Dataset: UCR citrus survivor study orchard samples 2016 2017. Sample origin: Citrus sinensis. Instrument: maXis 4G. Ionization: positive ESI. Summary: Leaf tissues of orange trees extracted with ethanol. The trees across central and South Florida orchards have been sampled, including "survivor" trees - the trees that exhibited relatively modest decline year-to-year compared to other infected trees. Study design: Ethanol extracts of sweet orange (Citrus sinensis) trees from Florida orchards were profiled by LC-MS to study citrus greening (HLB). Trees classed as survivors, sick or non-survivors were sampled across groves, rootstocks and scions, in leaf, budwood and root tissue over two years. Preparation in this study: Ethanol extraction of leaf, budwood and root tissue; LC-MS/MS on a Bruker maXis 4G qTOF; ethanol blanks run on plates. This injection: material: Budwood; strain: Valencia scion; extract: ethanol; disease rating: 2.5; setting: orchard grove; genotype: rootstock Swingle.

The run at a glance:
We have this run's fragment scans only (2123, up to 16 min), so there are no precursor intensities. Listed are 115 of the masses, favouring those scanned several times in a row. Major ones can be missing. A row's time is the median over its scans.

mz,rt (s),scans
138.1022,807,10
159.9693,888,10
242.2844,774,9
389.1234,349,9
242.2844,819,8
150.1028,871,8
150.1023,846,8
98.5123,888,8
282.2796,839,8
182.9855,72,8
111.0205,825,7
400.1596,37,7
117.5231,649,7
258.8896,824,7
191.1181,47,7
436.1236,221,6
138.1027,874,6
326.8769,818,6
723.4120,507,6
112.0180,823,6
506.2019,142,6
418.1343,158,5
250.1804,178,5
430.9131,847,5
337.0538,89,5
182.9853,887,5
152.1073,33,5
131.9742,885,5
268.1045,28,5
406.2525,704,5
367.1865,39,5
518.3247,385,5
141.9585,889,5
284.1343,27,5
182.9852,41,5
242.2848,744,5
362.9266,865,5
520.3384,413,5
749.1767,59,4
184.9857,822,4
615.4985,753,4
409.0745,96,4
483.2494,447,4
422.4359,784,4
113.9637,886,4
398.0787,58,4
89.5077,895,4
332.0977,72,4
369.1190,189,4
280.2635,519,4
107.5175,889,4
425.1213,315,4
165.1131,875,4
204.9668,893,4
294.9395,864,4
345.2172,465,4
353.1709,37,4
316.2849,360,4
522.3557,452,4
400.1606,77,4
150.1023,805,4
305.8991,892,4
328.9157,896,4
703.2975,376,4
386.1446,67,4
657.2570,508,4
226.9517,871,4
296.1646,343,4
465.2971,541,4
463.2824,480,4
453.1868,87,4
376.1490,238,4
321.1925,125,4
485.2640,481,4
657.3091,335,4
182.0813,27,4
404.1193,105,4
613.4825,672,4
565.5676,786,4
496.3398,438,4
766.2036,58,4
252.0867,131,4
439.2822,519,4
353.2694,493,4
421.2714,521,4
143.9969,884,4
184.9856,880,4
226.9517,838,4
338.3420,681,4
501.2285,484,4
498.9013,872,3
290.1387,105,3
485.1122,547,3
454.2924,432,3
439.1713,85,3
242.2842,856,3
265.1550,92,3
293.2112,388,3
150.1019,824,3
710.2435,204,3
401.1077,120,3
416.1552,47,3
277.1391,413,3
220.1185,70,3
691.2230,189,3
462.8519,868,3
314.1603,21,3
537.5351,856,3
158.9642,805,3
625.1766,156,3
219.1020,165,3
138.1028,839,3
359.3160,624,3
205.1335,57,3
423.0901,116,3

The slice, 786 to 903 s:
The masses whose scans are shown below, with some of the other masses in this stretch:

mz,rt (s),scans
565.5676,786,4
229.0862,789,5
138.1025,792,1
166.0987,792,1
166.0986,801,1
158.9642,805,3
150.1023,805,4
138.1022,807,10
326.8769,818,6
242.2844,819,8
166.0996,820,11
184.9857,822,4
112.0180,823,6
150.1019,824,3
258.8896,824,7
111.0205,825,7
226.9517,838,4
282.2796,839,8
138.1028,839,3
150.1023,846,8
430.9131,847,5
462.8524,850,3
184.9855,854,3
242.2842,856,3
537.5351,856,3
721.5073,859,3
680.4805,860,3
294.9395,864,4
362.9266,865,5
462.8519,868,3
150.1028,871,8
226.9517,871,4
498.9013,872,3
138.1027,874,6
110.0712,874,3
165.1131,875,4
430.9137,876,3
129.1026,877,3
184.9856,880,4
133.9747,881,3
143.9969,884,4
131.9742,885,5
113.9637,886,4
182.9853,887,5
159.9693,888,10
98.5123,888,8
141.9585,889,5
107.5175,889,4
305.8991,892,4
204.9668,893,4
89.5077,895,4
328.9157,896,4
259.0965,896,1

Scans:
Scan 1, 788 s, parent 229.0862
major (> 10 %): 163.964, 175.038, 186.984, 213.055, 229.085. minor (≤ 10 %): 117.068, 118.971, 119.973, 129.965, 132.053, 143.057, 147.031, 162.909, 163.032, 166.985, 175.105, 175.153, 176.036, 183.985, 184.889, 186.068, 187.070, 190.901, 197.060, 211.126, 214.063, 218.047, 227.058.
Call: Ion formula probably C14H13O3+.

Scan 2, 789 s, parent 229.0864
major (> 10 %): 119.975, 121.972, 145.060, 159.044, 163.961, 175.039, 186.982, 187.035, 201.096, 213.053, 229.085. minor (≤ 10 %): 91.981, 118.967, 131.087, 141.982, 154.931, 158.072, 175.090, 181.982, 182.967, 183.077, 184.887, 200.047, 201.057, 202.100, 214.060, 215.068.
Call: Composition C14H13O3+; not identified further.

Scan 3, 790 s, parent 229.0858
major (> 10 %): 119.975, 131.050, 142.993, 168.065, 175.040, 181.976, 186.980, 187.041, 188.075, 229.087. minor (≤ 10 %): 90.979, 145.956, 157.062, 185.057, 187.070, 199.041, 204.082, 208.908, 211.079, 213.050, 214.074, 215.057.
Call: Composition C14H13O3+; not identified further.

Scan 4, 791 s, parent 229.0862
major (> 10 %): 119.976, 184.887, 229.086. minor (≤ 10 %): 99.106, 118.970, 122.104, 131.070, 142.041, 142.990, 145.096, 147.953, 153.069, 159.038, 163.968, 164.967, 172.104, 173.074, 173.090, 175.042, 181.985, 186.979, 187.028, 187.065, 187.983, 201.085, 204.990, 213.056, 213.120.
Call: Composition C14H13O3+; not identified further. A better scan would help confirm this.

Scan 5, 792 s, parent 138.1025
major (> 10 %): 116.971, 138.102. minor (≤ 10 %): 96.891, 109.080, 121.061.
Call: Ion formula probably C7H12N3+.

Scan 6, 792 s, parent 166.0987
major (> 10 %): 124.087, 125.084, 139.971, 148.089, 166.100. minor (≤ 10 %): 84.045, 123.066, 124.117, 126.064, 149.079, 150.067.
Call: Neutral losses: H2O to 148.089, C2H2O to 124.087. Low-mass fragments fit 84.045 C4H6NO+. Possible markers: 84.045 (glutamate or glutamine fragment).

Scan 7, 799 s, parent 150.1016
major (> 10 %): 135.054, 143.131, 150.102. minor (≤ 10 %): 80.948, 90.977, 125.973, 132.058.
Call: Ion formula probably C8H12N3+. A better scan would help confirm this.

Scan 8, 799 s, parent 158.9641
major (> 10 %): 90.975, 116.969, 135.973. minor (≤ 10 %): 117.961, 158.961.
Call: Likely salt cluster ion. (p = 0.80)

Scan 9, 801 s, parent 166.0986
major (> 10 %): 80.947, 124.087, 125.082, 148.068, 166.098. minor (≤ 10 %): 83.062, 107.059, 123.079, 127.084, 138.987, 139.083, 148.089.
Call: Ion formula probably C8H12N3O+. A better scan would help confirm this.

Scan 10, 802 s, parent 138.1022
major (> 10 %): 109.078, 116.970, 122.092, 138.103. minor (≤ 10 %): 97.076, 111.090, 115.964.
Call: Ion formula probably C7H12N3+. A better scan would help confirm this.

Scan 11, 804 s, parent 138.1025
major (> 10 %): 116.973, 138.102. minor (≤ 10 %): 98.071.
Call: Ion formula probably C7H12N3+. A better scan would help confirm this.

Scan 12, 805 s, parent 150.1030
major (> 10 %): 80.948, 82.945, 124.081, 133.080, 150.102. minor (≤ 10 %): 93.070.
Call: Ion formula probably C8H12N3+. A better scan would help confirm this.

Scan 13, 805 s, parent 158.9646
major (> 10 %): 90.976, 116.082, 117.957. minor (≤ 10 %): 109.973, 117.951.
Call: Likely salt cluster ion. A better scan would help confirm this. (p = 0.95)

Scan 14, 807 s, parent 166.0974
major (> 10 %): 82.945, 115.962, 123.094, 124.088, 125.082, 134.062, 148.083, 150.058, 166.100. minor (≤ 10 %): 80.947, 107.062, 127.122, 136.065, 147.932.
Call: Neutral losses: C2H2O to 124.088.

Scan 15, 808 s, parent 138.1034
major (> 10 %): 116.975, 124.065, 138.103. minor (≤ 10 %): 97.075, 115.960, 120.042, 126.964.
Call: Ion formula probably C7H12N3+. A better scan would help confirm this.

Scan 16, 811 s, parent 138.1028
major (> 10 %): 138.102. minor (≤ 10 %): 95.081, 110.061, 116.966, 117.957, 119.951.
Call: Ion formula probably C7H12N3+.

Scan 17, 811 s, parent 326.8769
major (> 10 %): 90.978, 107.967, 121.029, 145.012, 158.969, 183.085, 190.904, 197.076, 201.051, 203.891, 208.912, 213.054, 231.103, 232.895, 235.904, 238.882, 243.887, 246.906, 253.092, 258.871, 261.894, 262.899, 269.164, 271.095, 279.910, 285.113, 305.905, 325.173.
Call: Likely inorganic or metal-containing ion. A better scan would help confirm this. (p = 0.71)

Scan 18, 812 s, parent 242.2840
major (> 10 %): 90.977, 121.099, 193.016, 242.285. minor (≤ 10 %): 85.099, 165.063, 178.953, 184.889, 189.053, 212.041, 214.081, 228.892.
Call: Ion formula probably C16H36N+.

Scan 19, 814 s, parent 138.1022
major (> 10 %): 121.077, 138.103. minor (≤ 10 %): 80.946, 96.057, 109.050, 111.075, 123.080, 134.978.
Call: Likely formula C7H11N3 ([M+H]+, ion C7H12N3+). (p = 0.93).
Peak assignments: 138.103: C7H12N3+ precursor; 121.077: C7H9N2+ loss of NH3; 96.057: C4H6N3+ loss of C3H6
Chance of each structure for C7H11N3 [M+H]+: 0.20 2,4,6-triaminotoluene, Cc1c(N)cc(N)cc1N; 0.09 2-prop-2-enyl-1,2-dihydropyrimidin-4-amine, C=CCC1N=C(N)C=CN1; 0.07 5,5-dimethyl-1,3-diazepin-2-amine, CC1(C)C=CN=C(N)N=C1; 0.64 not listed

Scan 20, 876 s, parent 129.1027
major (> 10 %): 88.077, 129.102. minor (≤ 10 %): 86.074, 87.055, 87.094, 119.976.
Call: Composition C6H13N2O+; not identified further. (p = 0.91).
Peak assignments: 129.102: C6H13N2O+ precursor; 88.077: C4H10NO+ loss of C2H3N; 87.055: C3H7N2O+ loss of C3H6

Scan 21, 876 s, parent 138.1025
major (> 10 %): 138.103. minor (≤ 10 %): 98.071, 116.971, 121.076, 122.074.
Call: Likely formula C7H11N3 ([M+H]+, ion C7H12N3+). (p = 0.92).
Peak assignments: 138.103: C7H12N3+ precursor; 121.076: C7H9N2+ loss of NH3; 98.071: C4H8N3+ loss of C3H4

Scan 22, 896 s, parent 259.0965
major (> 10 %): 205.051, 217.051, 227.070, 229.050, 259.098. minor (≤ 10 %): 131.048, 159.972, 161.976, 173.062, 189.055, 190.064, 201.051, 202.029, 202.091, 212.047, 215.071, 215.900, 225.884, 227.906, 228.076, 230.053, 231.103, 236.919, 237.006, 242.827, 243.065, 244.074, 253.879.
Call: Composition C15H15O4+; not identified further. (p = 1.00).
Peak assignments: 259.098: C15H15O4+ precursor; 243.065: C14H11O4+ loss of CH4; 231.103: C14H15O3+ loss of CO; 229.050: C13H9O4+ loss of C2H6; 227.070: C14H11O3+ loss of CH4O; 217.051: C12H9O4+ loss of C3H6; 215.071: C13H11O3+ loss of C2H4O; 205.051: C11H9O4+ loss of C4H6; 189.055: C11H9O3+ loss of C4H6O; 131.048: C9H7O+

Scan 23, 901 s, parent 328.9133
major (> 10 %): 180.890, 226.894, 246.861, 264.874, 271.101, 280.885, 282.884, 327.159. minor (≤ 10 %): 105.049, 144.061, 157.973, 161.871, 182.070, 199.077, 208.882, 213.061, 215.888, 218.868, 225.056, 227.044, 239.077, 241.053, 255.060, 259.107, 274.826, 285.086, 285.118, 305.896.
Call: Likely inorganic or metal-containing ion. A better scan would help confirm this. (p = 0.71)

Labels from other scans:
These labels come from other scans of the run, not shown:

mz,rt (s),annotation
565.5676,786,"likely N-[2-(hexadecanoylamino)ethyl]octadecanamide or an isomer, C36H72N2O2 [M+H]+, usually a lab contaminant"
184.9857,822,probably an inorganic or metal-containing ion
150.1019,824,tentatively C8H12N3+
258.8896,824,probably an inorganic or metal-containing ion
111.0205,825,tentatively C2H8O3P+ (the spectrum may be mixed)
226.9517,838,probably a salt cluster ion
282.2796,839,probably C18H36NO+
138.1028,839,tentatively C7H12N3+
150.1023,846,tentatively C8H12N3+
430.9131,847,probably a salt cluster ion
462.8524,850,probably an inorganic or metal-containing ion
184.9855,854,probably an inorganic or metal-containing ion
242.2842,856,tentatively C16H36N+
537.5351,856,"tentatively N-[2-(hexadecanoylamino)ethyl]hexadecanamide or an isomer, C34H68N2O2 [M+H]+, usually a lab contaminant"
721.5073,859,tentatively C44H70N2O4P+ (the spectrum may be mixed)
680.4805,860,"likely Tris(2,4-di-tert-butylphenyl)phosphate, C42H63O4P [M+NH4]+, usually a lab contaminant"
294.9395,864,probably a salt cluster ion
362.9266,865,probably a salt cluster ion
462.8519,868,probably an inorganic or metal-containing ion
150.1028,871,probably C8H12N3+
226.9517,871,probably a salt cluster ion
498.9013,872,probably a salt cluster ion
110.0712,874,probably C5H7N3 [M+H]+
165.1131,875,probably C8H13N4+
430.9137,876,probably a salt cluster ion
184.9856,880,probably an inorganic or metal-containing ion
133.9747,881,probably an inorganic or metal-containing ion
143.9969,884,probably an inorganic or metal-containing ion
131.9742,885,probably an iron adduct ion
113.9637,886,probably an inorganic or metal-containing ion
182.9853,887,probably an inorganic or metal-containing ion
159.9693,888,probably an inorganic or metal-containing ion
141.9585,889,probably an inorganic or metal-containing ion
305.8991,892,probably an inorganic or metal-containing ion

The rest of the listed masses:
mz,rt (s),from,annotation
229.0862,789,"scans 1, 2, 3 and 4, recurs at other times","tentatively C14H13O3+ (perhaps background, or a peak's tail)"
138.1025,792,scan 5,tentatively C7H12N3+
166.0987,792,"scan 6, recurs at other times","unlabelled (perhaps background, or a peak's tail)"
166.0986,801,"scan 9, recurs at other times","tentatively C8H12N3O+ (perhaps background, or a peak's tail)"
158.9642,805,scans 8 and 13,probably a salt cluster ion
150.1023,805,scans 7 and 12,tentatively C8H12N3+
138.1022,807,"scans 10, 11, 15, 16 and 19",probably C7H11N3 [M+H]+
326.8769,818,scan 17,probably an inorganic or metal-containing ion
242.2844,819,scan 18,tentatively C16H36N+
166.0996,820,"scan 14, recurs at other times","unlabelled (perhaps background, or a peak's tail)"
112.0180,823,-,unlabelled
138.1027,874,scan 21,probably C7H11N3 [M+H]+
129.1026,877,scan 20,C6H13N2O+
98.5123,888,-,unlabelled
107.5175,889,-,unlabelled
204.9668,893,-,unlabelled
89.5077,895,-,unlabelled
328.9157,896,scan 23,probably an inorganic or metal-containing ion
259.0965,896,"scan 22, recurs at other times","C15H15O4+ (perhaps background, or a peak's tail)"